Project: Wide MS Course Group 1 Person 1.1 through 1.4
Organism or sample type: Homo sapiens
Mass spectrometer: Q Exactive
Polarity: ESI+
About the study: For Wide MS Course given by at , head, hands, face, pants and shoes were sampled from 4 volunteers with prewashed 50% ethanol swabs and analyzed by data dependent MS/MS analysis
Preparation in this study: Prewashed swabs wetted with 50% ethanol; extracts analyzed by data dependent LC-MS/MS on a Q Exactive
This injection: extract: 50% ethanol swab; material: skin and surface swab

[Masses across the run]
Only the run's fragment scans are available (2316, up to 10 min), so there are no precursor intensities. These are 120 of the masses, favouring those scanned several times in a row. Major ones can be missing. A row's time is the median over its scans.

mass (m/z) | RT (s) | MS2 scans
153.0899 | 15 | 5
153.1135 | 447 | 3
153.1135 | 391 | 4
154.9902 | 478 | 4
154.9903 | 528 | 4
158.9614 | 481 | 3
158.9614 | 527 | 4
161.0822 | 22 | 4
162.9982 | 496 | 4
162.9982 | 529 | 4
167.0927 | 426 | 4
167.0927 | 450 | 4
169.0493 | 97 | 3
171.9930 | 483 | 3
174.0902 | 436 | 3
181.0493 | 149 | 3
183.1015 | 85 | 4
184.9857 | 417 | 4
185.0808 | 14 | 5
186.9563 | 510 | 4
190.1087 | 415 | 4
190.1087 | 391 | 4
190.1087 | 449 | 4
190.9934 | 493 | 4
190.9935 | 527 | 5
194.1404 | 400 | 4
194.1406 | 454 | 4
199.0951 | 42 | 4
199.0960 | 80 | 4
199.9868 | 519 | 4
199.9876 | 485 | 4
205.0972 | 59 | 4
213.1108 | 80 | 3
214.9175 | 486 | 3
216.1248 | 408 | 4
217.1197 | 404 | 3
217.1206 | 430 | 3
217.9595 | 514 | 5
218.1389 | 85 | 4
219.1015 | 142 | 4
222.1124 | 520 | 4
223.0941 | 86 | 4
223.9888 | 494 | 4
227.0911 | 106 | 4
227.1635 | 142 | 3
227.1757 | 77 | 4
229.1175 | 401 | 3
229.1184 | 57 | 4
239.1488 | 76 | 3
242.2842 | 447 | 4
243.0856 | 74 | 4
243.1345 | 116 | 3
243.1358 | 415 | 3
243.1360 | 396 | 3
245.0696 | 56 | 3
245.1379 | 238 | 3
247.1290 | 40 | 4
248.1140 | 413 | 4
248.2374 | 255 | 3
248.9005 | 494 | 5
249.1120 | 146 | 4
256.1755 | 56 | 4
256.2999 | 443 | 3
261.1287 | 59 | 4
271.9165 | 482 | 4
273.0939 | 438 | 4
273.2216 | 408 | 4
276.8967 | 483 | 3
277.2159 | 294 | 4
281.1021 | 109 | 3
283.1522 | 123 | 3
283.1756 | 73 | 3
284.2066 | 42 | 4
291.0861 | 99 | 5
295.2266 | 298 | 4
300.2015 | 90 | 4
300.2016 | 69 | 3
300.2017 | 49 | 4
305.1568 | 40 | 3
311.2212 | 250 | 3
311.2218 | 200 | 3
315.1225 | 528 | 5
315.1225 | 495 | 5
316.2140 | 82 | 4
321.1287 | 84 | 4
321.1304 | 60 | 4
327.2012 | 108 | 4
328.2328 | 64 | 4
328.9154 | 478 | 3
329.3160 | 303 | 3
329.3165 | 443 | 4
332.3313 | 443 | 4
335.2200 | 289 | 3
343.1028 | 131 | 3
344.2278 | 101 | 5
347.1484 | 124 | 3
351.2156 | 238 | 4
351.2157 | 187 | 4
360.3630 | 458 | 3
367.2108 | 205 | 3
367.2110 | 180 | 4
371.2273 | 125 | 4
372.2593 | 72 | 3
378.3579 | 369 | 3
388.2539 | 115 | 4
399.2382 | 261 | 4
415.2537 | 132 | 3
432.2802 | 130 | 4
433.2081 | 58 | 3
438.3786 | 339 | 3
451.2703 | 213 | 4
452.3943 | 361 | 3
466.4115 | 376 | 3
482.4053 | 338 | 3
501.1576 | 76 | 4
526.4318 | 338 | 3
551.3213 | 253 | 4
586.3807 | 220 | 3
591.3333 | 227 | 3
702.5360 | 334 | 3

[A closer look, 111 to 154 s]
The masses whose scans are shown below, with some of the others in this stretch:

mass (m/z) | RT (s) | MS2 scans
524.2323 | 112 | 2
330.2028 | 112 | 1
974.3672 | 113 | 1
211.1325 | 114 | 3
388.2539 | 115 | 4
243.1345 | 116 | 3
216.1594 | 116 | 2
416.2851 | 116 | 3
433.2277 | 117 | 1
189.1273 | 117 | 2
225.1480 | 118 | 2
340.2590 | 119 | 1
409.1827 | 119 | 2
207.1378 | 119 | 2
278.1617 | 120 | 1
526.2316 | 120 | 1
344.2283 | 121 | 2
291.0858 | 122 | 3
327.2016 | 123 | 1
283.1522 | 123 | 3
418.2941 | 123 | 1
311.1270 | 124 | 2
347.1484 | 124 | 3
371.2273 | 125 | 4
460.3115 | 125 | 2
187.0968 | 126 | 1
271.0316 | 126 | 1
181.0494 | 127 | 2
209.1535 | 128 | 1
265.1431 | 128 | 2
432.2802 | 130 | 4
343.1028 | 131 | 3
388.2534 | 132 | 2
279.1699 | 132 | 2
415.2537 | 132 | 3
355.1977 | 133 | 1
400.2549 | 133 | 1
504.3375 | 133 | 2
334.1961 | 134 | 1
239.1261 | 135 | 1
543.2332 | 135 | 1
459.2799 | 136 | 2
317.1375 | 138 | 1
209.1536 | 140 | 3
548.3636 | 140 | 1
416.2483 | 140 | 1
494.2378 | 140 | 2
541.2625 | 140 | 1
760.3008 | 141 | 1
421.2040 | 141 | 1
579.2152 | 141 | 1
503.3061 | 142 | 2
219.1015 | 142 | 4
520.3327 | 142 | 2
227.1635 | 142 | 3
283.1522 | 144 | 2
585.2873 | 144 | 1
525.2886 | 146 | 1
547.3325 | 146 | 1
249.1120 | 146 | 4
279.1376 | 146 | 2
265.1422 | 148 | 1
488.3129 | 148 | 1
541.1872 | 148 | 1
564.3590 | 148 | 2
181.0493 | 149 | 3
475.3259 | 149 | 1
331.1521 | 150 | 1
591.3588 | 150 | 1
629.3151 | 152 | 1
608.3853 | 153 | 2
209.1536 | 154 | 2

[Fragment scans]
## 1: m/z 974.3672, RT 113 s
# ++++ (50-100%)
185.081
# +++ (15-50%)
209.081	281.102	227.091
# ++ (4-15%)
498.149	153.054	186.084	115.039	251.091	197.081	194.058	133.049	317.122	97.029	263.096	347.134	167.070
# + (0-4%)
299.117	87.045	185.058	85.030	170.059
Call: Ion formula probably C40H64NO26+.
Assigned peaks:
m/z 498.149 C36H20NO2+
m/z 347.134 C15H23O9+
m/z 317.122 C14H21O8+
m/z 281.102 C14H17O6+
m/z 251.091 C13H15O5+
m/z 227.091 C11H15O5+
m/z 209.081 C11H13O4+
m/z 197.081 C10H13O4+
m/z 185.081 C9H13O4+
m/z 167.070 C9H11O3+
m/z 153.054 C8H9O3+
m/z 133.049 C5H9O4+
m/z 115.039 C5H7O3+
m/z 97.029 C5H5O2+

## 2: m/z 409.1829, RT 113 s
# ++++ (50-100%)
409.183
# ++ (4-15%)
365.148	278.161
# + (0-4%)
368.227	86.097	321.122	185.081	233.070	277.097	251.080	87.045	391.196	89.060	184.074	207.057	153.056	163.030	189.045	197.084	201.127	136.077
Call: Low-mass fragments fit 89.060 C4H9O2+, 86.097 C5H12N+. No confident formula. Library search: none.

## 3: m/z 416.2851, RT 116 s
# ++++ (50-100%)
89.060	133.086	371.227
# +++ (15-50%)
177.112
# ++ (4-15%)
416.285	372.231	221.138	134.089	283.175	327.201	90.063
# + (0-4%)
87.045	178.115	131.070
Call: Ion C18H42NO9+, likely [M+NH4]+ of C18H38O9; structure open. Class: Organooxygen compounds.
Possible structures for C18H38O9 [M+NH4]+ (probability):
3,6,9,12,15,18,21,24-octaoxahexacosan-1-ol, CCOCCOCCOCCOCCOCCOCCOCCOCCO, p=41%
other, p=59%
Assigned peaks:
m/z 416.285 C18H42NO9+ (precursor)
m/z 371.227 C16H35O9+ loss of C2H7N
m/z 327.201 C14H31O8+ loss of C4H11NO
m/z 283.175 C12H27O7+
m/z 221.138 C10H21O5+
m/z 177.112 C8H17O4+
m/z 89.060 C4H9O2+

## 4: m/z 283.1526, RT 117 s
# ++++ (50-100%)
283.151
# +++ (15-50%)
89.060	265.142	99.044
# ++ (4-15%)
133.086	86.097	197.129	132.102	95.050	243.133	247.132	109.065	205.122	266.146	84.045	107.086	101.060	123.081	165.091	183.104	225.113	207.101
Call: Precursor loses H2O to 265.142, 2 H2O to 247.132. Low-mass fragments fit 132.102 C6H14NO2+, 123.081 C8H11O+, 109.065 C7H9O+, 107.086 C8H11+, 101.060 C5H9O2+, 99.044 C5H7O2+, 95.050 C6H7O+, 89.060 C4H9O2+, 86.097 C5H12N+, 84.045 C4H6NO+. No confident formula. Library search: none.

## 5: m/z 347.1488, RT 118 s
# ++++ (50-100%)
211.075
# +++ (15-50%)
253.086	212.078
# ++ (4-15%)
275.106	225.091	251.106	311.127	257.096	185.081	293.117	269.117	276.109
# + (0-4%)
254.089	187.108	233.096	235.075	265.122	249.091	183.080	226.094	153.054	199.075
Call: [M+H]+ of C19H22O6; a weak lead is Oc1ccc2cc1-c1cc(ccc1O)CC(O)C(O)CC(O)C(O)C2 or something close to it.
Possible structures for C19H22O6 [M+H]+ (probability):
Oc1ccc2cc1-c1cc(ccc1O)CC(O)C(O)CC(O)C(O)C2, p=35%
Oc1ccc2cc1-c1cc(ccc1O)CC(O)C(O)C(O)CC(O)C2, p=11%
other, p=54%
Assigned peaks:
m/z 311.127 C19H19O4+ loss of 2 H2O
m/z 293.117 C19H17O3+ loss of 3 H2O
m/z 275.106 C19H15O2+
m/z 269.117 C17H17O3+ loss of C2H6O3
m/z 257.096 C19H13O+
m/z 253.086 C16H13O3+
m/z 251.106 C17H15O2+
m/z 225.091 C15H13O2+
m/z 211.075 C14H11O2+
m/z 185.081 C9H13O4+

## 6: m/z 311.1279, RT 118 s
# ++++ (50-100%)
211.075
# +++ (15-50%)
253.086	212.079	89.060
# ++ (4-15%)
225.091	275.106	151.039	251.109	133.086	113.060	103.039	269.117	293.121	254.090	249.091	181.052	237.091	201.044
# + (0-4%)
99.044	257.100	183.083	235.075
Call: Comes out with scan 5, and together they fit one molecule, C19H22O6, as [M+H]+ there and [M+H-2H2O]+ here. That would make the ion C19H19O4+.
Assigned peaks:
m/z 275.106 C19H15O2+ loss of 2 H2O
m/z 269.117 C17H17O3+ loss of C2H2O
m/z 253.086 C16H13O3+ loss of C3H6O
m/z 249.091 C17H13O2+ loss of C2H6O2
m/z 237.091 C16H13O2+ loss of C3H6O2
m/z 225.091 C15H13O2+ loss of C4H6O2
m/z 211.075 C14H11O2+
m/z 151.039 C8H7O3+
m/z 113.060 C6H9O2+
m/z 103.039 C4H7O3+

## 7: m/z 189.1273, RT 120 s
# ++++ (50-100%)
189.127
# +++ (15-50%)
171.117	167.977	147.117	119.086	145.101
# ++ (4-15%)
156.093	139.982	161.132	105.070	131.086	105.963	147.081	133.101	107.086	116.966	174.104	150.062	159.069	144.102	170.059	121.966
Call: Precursor loses H2O to 171.117, CO to 161.132, C2H2O to 147.117, C3H6 to 147.081. Low-mass fragments fit 171.117 C13H15+, 161.132 C12H17+, 147.117 C11H15+, 145.101 C11H13+, 131.086 C10H11+, 119.086 C9H11+, 107.086 C8H11+, 105.070 C8H9+. No confident formula. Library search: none.

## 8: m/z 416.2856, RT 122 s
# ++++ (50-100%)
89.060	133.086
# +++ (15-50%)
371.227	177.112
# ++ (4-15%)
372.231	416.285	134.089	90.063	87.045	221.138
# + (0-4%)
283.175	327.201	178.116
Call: Ion C18H42NO9+, likely [M+NH4]+ of C18H38O9; structure open. Class: Organooxygen compounds.
Possible structures for C18H38O9 [M+NH4]+ (probability):
3,6,9,12,15,18,21,24-octaoxahexacosan-1-ol, CCOCCOCCOCCOCCOCCOCCOCCOCCO, p=41%
other, p=59%
Assigned peaks:
m/z 416.285 C18H42NO9+ (precursor)
m/z 371.227 C16H35O9+ loss of C2H7N
m/z 221.138 C10H21O5+
m/z 177.112 C8H17O4+
m/z 89.060 C4H9O2+
m/z 87.045 C4H7O2+

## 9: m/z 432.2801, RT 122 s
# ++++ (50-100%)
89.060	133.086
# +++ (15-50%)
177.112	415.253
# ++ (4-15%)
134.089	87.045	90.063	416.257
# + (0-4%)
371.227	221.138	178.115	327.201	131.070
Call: Likely Nonaethylene glycol, OCCOCCOCCOCCOCCOCCOCCOCCOCCO (C18H38O10, [M+NH4]+). Class: Organooxygen compounds.
Possible structures for C18H38O10 [M+NH4]+ (probability):
Nonaethylene glycol, OCCOCCOCCOCCOCCOCCOCCOCCOCCO, p=88%
other, p=12%
Assigned peaks:
m/z 415.253 C18H39O10+ loss of NH3
m/z 177.112 C8H17O4+ (*CCOCCOCCOCCO)
m/z 89.060 C4H9O2+ (*CCOCCO)
m/z 87.045 C4H7O2+

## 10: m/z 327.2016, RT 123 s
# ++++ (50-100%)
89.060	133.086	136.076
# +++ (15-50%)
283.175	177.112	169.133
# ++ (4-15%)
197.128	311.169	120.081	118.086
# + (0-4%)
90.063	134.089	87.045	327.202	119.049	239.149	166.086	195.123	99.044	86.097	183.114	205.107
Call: Likely heptaethylene glycol, OCCOCCOCCOCCOCCOCCOCCO (C14H30O8, [M+H]+).
Possible structures for C14H30O8 [M+H]+ (probability):
heptaethylene glycol, OCCOCCOCCOCCOCCOCCOCCO, p=84%
other, p=16%
Assigned peaks:
m/z 327.202 C14H31O8+ (precursor)
m/z 311.169 C13H27O8+ loss of CH4
m/z 283.175 C12H27O7+ loss of C2H4O
m/z 177.112 C8H17O4+ (*CCOCCOCCOCCO)
m/z 89.060 C4H9O2+ (*CCOCCO)

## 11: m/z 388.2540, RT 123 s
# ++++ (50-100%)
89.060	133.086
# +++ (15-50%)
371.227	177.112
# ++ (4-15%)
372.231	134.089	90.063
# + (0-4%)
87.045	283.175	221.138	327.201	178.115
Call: Best structure, with high confidence: Octaethylene glycol, OCCOCCOCCOCCOCCOCCOCCOCCO (C16H34O9, [M+NH4]+). Class: Organooxygen compounds.
Possible structures for C16H34O9 [M+NH4]+ (probability):
Octaethylene glycol, OCCOCCOCCOCCOCCOCCOCCOCCO, p=90%
other, p=10%
Assigned peaks:
m/z 371.227 C16H35O9+ loss of NH3
m/z 177.112 C8H17O4+ (*CCOCCOCCOCCO)
m/z 89.060 C4H9O2+ (*CCOCCO)

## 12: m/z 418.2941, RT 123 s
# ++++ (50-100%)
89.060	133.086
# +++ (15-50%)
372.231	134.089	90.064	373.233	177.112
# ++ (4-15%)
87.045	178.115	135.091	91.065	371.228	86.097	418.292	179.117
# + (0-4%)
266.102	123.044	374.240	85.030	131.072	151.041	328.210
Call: Low-mass fragments fit 89.060 C4H9O2+, 87.045 C4H7O2+, 86.097 C5H12N+. No confident formula. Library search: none.

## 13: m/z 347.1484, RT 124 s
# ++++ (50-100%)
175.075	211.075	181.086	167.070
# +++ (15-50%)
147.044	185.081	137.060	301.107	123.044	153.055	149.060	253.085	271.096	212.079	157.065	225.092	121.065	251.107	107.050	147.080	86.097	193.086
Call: Precursor loses C2H6O to 301.107. Low-mass fragments fit 153.055 C8H9O3+, 123.044 C7H7O2+, 121.065 C8H9O+, 107.050 C7H7O+, 86.097 C5H12N+. No confident formula. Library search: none.

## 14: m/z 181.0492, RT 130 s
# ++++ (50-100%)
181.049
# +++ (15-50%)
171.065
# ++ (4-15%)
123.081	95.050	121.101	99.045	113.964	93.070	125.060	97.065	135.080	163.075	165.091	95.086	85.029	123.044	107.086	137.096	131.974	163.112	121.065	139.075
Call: Ion formula C9H9O4+; adduct and structure open.

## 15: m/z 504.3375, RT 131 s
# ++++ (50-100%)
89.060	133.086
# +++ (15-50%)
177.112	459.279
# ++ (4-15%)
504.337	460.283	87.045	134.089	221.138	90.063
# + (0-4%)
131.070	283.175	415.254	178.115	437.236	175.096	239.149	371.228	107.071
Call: Tentatively CCOCCOCCOCCOCCOCCOCCOCCOCCOCCOCCO (C22H46O11, [M+NH4]+). Class: Organooxygen compounds.
Possible structures for C22H46O11 [M+NH4]+ (probability):
CCOCCOCCOCCOCCOCCOCCOCCOCCOCCOCCO, p=64%
OCCOCCOCCOCCOCCCCOCCOCCOCCOCCOCCO, p=3%
other, p=33%
Assigned peaks:
m/z 504.337 C22H50NO11+ (precursor)
m/z 459.279 C20H43O11+ loss of C2H7N
m/z 221.138 C10H21O5+
m/z 177.112 C8H17O4+
m/z 89.060 C4H9O2+
m/z 87.045 C4H7O2+

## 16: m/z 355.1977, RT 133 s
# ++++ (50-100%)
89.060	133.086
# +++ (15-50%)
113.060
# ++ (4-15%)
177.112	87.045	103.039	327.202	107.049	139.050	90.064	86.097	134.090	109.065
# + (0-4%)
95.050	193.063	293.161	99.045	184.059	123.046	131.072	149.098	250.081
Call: Low-mass fragments fit 139.050 C6H7N2O2+, 113.060 C6H9O2+, 107.049 C7H7O+, 103.039 C4H7O3+, 89.060 C4H9O2+, 87.045 C4H7O2+. Formula candidates: C16H27N4O5+, score 0.24; C15H31O9+, score 0.13. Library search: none.

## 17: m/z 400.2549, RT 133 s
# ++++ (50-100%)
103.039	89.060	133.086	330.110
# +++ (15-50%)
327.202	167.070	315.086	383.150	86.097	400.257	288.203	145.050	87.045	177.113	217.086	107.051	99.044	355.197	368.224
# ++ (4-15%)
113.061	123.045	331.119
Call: Ion formula probably C17H38NO9+. A better scan would help confirm this.
Assigned peaks:
m/z 400.257 C17H38NO9+ (precursor)
m/z 355.197 C15H31O9+ loss of C2H7N
m/z 327.202 C14H31O8+ loss of C3H7NO
m/z 217.086 C13H13O3+
m/z 177.113 C8H17O4+
m/z 167.070 C9H11O3+
m/z 145.050 C6H9O4+
m/z 103.039 C4H7O3+
m/z 99.044 C5H7O2+
m/z 89.060 C4H9O2+
m/z 87.045 C4H7O2+

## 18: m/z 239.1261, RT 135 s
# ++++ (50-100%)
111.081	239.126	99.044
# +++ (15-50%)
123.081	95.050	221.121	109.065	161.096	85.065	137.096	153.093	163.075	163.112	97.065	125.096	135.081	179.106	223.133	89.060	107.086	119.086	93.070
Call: Ion formula probably C11H20NaO4+. The call may need more than this one scan.
Assigned peaks:
m/z 239.126 C11H20NaO4+ (precursor)
m/z 179.106 C11H15O2+
m/z 163.112 C11H15O+
m/z 161.096 C11H13O+
m/z 137.096 C9H13O+
m/z 135.081 C9H11O+
m/z 125.096 C8H13O+
m/z 123.081 C8H11O+
m/z 119.086 C9H11+
m/z 111.081 C7H11O+
m/z 109.065 C7H9O+
m/z 107.086 C8H11+
m/z 99.044 C5H7O2+
m/z 97.065 C6H9O+
m/z 95.050 C6H7O+
m/z 93.070 C7H9+
m/z 89.060 C4H9O2+
m/z 85.065 C5H9O+

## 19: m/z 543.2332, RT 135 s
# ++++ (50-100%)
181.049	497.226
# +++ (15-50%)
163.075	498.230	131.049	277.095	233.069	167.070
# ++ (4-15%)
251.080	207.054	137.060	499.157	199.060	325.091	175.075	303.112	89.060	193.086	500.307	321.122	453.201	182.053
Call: Precursor loses CH2O2 to 497.226. Formula candidates: C28H35N2O9+, score 0.81. Top candidate: [M+H]+ of C28H34N2O9. Assuming C28H35N2O9+: assigned ions: 497.226 C27H33N2O7+, 453.201 C25H29N2O6+, 325.091 C15H17O8+, 303.112 C19H15N2O2+, 199.060 C9H11O5+, 193.086 C11H13O3+, 181.049 C9H9O4+, 175.075 C11H11O2+, 167.070 C9H11O3+, 163.075 C10H11O2+, 137.060 C8H9O2+, 131.049 C9H7O+, 89.060 C4H9O2+. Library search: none.

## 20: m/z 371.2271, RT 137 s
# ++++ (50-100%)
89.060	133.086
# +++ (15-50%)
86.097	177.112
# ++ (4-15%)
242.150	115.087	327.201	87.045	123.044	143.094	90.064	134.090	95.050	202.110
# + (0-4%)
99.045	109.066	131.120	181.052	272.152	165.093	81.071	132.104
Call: Low-mass fragments fit 123.044 C7H7O2+, 115.087 C5H11N2O+, 89.060 C4H9O2+, 87.045 C4H7O2+, 86.097 C5H12N+. No confident formula. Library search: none.

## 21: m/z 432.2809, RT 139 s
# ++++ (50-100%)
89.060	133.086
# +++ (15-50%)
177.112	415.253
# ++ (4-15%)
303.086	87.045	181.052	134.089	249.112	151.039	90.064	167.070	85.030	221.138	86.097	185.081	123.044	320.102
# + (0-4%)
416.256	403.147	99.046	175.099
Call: Likely Nonaethylene glycol, OCCOCCOCCOCCOCCOCCOCCOCCOCCO (C18H38O10, [M+NH4]+).
Possible structures for C18H38O10 [M+NH4]+ (probability):
Nonaethylene glycol, OCCOCCOCCOCCOCCOCCOCCOCCOCCO, p=84%
other, p=16%
Assigned peaks:
m/z 415.253 C18H39O10+ loss of NH3
m/z 221.138 C10H21O5+ (*CCOCCOCCOCCOCCO)
m/z 185.081 C9H13O4+
m/z 177.112 C8H17O4+ (*CCOCCOCCOCCO)
m/z 167.070 C9H11O3+
m/z 151.039 C8H7O3+
m/z 123.044 C7H7O2+
m/z 89.060 C4H9O2+ (*CCOCCO)
m/z 87.045 C4H7O2+

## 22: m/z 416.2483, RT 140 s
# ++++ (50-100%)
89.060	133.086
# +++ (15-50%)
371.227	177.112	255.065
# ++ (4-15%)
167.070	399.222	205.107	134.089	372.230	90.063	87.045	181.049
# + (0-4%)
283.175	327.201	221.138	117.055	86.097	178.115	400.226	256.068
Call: Ion C17H38NO10+, likely [M+NH4]+ of C17H34O10; structure open.
Possible structures for C17H34O10 [M+NH4]+ (probability):
O=C(O)CCOCCOCCOCCOCCOCCOCCOCCO, p=17%
O=COCCOCCOCCOCCOCCOCCOCCOCCO (in silico), p=8%
other, p=75%
Assigned peaks:
m/z 399.222 C17H35O10+ loss of NH3
m/z 371.227 C16H35O9+ loss of CH3NO
m/z 205.107 C9H17O5+
m/z 181.049 C9H9O4+
m/z 177.112 C8H17O4+
m/z 167.070 C9H11O3+
m/z 89.060 C4H9O2+
m/z 87.045 C4H7O2+

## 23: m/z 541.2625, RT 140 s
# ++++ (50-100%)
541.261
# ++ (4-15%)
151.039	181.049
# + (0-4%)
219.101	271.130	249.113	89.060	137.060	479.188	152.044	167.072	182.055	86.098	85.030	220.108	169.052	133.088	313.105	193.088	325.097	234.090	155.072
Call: Likely undecaethylene glycol, OCCOCCOCCOCCOCCOCCOCCOCCOCCOCCOCCO (C22H46O12, [M+K]+). This ion alone may not settle the call.
Assigned peaks:
m/z 541.261 C22H46KO12+ (precursor)
m/z 479.188 C19H36KO11+
m/z 271.130 C12H24KO4+
m/z 249.113 C14H17O4+
m/z 219.101 C13H15O3+
m/z 181.049 C9H9O4+
m/z 151.039 C8H7O3+
m/z 137.060 C8H9O2+
m/z 89.060 C4H9O2+ (*CCOCCO)

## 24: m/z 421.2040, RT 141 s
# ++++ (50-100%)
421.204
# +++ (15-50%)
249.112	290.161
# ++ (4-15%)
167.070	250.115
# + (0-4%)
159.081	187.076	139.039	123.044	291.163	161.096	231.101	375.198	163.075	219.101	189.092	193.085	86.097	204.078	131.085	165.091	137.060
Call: Appears at about the same time as scan 22, and the two masses fit one molecule, C17H34O10, as [M+NH4]+ there and [M+Na]+ here. The ion is then C17H34NaO10+.
Assigned peaks:
m/z 421.204 C17H34NaO10+ (precursor)
m/z 375.198 C16H32NaO8+ loss of CH2O2
m/z 249.112 C14H17O4+
m/z 231.101 C14H15O3+
m/z 219.101 C13H15O3+
m/z 189.092 C12H13O2+
m/z 187.076 C12H11O2+
m/z 167.070 C9H11O3+
m/z 163.075 C10H11O2+
m/z 161.096 C11H13O+
m/z 159.081 C11H11O+
m/z 139.039 C7H7O3+
m/z 123.044 C7H7O2+

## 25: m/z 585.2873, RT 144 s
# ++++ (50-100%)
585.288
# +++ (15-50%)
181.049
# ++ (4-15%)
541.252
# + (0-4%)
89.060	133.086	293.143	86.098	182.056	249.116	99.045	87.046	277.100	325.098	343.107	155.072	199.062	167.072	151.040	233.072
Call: Tentatively dodecaethylene glycol, OCCOCCOCCOCCOCCOCCOCCOCCOCCOCCOCCOCCO (C24H50O13, [M+K]+). This ion alone may not settle the call.
Assigned peaks:
m/z 585.288 C24H50KO13+ (precursor)
m/z 233.072 C15H14K+
m/z 181.049 C9H9O4+
m/z 89.060 C4H9O2+

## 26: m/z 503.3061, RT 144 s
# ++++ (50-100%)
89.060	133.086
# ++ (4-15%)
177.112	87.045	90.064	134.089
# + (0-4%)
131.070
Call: Elutes with scan 23, and the two masses fit one molecule, C22H46O12, as [M+K]+ there and [M+H]+ here. C22H46O12, seen as [M+H]+. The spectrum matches undecaethylene glycol, OCCOCCOCCOCCOCCOCCOCCOCCOCCOCCOCCO (MSI level 2). Compound class: Organic oxygen compounds / Organooxygen compounds.
Assigned peaks:
m/z 177.112 C8H17O4+ (*CCOCCOCCOCCO)
m/z 131.070 C6H11O3+
m/z 89.060 C4H9O2+ (*CCOCCO)
m/z 87.045 C4H7O2+

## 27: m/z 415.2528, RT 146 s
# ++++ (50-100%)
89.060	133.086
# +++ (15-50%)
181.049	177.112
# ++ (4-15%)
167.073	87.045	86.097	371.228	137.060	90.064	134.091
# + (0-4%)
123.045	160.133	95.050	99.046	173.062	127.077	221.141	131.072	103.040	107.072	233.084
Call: This mass peaks at the same time as that of scan 9, and the two masses fit one molecule, C18H38O10, as [M+NH4]+ there and [M+H]+ here. Going by this scan only: Low-mass fragments fit 89.060 C4H9O2+, 87.045 C4H7O2+, 86.097 C5H12N+. No confident formula. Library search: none.

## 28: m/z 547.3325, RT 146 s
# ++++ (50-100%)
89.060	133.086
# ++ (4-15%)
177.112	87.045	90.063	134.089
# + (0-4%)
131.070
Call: Appears at about the same time as scan 25, and together they fit one molecule, C24H50O13, as [M+K]+ there and [M+H]+ here. Likely dodecaethylene glycol, OCCOCCOCCOCCOCCOCCOCCOCCOCCOCCOCCOCCO (C24H50O13, [M+H]+). Class: Organooxygen compounds.
Possible structures for C24H50O13 [M+H]+ (probability):
dodecaethylene glycol, OCCOCCOCCOCCOCCOCCOCCOCCOCCOCCOCCOCCO, p=84%
other, p=16%
Assigned peaks:
m/z 177.112 C8H17O4+ (*CCOCCOCCOCCO)
m/z 89.060 C4H9O2+ (*CCOCCO)
m/z 87.045 C4H7O2+

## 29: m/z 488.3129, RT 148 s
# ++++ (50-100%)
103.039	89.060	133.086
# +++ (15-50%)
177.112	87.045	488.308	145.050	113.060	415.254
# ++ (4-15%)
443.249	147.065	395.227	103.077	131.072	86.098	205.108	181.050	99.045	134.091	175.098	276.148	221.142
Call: Low-mass fragments fit 113.060 C6H9O2+, 103.039 C4H7O3+, 89.060 C4H9O2+, 87.045 C4H7O2+. Formula candidates: C23H48NNaO6P+, score 0.10. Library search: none.

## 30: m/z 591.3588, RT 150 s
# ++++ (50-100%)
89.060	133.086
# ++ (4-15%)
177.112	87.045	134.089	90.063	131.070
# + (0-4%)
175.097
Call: HO-PEG13-OH, C26H54O14, [M+H]+, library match (level 2). SMILES OCCOCCOCCOCCOCCOCCOCCOCCOCCOCCOCCOCCOCCO.
Assigned peaks:
m/z 177.112 C8H17O4+ (*CCOCCOCCOCCO)
m/z 175.097 C8H15O4+
m/z 131.070 C6H11O3+
m/z 89.060 C4H9O2+ (*CCOCCO)
m/z 87.045 C4H7O2+

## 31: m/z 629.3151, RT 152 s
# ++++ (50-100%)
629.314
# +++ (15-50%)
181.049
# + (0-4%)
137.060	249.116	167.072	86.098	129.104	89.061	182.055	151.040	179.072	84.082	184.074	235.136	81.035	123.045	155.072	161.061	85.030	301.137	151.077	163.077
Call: Elutes with scan 30, and the two masses fit one molecule, C26H54O14, as [M+H]+ there and [M+K]+ here. Likely HO-PEG13-OH, OCCOCCOCCOCCOCCOCCOCCOCCOCCOCCOCCOCCOCCO (C26H54O14, [M+K]+). This ion alone may not settle the call.
Assigned peaks:
m/z 629.314 C26H54KO14+ (precursor)
m/z 181.049 C9H9O4+
m/z 137.060 C8H9O2+

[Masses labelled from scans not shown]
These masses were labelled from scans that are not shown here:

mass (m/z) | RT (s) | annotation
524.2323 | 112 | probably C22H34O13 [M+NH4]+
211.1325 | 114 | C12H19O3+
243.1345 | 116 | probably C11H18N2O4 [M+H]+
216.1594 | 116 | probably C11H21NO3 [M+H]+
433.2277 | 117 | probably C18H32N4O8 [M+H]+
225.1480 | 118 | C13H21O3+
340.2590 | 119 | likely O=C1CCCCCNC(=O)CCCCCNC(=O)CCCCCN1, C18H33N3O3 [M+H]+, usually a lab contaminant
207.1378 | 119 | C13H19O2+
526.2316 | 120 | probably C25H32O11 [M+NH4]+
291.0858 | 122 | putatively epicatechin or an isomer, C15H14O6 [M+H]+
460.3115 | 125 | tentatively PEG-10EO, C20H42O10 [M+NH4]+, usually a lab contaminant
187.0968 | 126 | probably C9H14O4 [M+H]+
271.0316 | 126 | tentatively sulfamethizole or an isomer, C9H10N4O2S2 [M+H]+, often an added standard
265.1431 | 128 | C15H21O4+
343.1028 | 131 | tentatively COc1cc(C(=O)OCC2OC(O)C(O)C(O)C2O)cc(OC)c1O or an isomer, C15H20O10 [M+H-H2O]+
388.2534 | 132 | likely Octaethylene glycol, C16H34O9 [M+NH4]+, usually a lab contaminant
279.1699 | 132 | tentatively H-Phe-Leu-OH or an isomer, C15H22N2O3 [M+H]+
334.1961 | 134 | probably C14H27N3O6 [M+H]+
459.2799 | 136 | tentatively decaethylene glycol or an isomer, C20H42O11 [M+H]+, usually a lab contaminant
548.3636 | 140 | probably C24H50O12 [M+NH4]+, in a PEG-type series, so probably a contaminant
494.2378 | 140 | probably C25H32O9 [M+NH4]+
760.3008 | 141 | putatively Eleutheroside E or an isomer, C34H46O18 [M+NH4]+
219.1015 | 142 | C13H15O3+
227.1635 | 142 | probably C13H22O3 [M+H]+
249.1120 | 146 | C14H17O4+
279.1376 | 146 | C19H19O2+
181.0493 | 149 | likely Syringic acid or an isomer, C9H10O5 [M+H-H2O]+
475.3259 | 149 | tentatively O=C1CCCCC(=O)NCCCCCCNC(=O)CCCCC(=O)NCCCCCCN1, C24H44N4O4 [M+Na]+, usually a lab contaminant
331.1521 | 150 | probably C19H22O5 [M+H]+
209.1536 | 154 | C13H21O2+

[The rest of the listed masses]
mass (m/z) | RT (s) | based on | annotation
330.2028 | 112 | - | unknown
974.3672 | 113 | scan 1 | tentatively C40H64NO26+
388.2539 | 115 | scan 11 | Octaethylene glycol, C16H34O9 [M+NH4]+, usually a lab contaminant
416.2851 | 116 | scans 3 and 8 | probably C18H38O9 [M+NH4]+, in a PEG-type series, so probably a contaminant
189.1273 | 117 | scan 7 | unknown
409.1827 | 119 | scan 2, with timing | probably [M+K]+ of the molecule that gives 388.2539 (Octaethylene glycol), usually a lab contaminant
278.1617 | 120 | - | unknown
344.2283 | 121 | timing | probably [M+NH4]+ of the molecule that gives 327.2016 (likely heptaethylene glycol), usually a lab contaminant
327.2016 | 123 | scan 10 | likely heptaethylene glycol, C14H30O8 [M+H]+, usually a lab contaminant
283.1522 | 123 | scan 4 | unknown
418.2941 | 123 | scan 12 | unknown
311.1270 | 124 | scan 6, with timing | probably [M+H-2H2O]+ of the molecule that gives 347.1484 (tentatively Oc1ccc2cc1-c1cc(ccc1O)CC(O)C(O)CC(O)C(O)C2 or an isomer)
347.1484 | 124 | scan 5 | tentatively Oc1ccc2cc1-c1cc(ccc1O)CC(O)C(O)CC(O)C(O)C2 or an isomer, C19H22O6 [M+H]+
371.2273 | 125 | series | probably an ethoxylated polymer, one of a series 44.026 Da apart in neutral mass
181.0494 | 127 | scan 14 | probably C9H9O4+
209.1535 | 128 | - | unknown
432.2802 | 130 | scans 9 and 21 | likely Nonaethylene glycol, C18H38O10 [M+NH4]+, usually a lab contaminant
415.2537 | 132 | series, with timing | probably [M+H]+ of the molecule that gives 432.2802 (likely Nonaethylene glycol), usually a lab contaminant
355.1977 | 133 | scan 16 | unknown
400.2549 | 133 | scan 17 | tentatively C17H38NO9+
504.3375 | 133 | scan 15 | tentatively CCOCCOCCOCCOCCOCCOCCOCCOCCOCCOCCO, C22H46O11 [M+NH4]+, usually a lab contaminant
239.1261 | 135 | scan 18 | tentatively C11H20NaO4+
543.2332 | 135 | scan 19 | unknown
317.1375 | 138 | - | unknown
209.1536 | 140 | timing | probably [M+H-H2O]+ of the molecule that gives 227.1635 (C13H22O3)
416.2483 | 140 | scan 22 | probably C17H34O10 [M+NH4]+, in a PEG-type series, so probably a contaminant
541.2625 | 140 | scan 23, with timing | probably [M+K]+ of the molecule that gives 503.3061 (putatively undecaethylene glycol), usually a lab contaminant
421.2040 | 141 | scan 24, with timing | probably [M+Na]+ of the molecule that gives 416.2483 (C17H34O10), in a PEG-type series, so probably a contaminant
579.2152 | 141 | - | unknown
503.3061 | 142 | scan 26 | putatively undecaethylene glycol, C22H46O12 [M+H]+, usually a lab contaminant
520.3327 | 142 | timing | probably [M+NH4]+ of the molecule that gives 503.3061 (putatively undecaethylene glycol), usually a lab contaminant
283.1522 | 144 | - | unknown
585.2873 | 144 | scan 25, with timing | probably [M+K]+ of the molecule that gives 547.3325 (likely dodecaethylene glycol), usually a lab contaminant
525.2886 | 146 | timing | probably [M+Na]+ of the molecule that gives 503.3061 (putatively undecaethylene glycol), usually a lab contaminant
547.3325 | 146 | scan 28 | likely dodecaethylene glycol, C24H50O13 [M+H]+, usually a lab contaminant
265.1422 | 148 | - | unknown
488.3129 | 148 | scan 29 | unknown
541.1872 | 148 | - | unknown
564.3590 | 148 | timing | probably [M+NH4]+ of the molecule that gives 547.3325 (likely dodecaethylene glycol), usually a lab contaminant
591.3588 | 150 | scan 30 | putatively HO-PEG13-OH, C26H54O14 [M+H]+, usually a lab contaminant
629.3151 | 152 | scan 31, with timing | probably [M+K]+ of the molecule that gives 591.3588 (putatively HO-PEG13-OH), usually a lab contaminant
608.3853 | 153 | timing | probably [M+NH4]+ of the molecule that gives 591.3588 (putatively HO-PEG13-OH), usually a lab contaminant

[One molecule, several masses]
- At 115 s, 2 masses probably come from one molecule, Octaethylene glycol (C16H34O9), usually a lab contaminant: 388.2539 [M+NH4]+ and 409.1827 [M+K]+.
- At 123 s, 2 masses probably come from one molecule, likely heptaethylene glycol (C14H30O8), usually a lab contaminant: 327.2016 [M+H]+ and 344.2283 [M+NH4]+.
- At 124 s, 2 masses probably come from one molecule, tentatively Oc1ccc2cc1-c1cc(ccc1O)CC(O)C(O)CC(O)C(O)C2 or an isomer (C19H22O6): 347.1484 [M+H]+ and 311.1270 [M+H-2H2O]+.
- At 130 s, 2 masses probably come from one molecule, likely Nonaethylene glycol (C18H38O10), usually a lab contaminant: 432.2802 [M+NH4]+ and 415.2537 [M+H]+.
- At 140 s, 2 masses probably come from one molecule, C17H34O10, in a PEG-type series, so probably a contaminant: 416.2483 [M+NH4]+ and 421.2040 [M+Na]+.
- At 142 s, 4 masses probably come from one molecule, putatively undecaethylene glycol (C22H46O12), usually a lab contaminant: 503.3061 [M+H]+, 525.2886 [M+Na]+, 520.3327 [M+NH4]+ and 541.2625 [M+K]+.
- At 142 s, 2 masses probably come from one molecule, C13H22O3: 227.1635 [M+H]+ and 209.1536 [M+H-H2O]+.
- At 146 s, 3 masses probably come from one molecule, likely dodecaethylene glycol (C24H50O13), usually a lab contaminant: 547.3325 [M+H]+, 564.3590 [M+NH4]+ and 585.2873 [M+K]+.
- At 150 s, 3 masses probably come from one molecule, putatively HO-PEG13-OH (C26H54O14), usually a lab contaminant: 591.3588 [M+H]+, 608.3853 [M+NH4]+ and 629.3151 [M+K]+.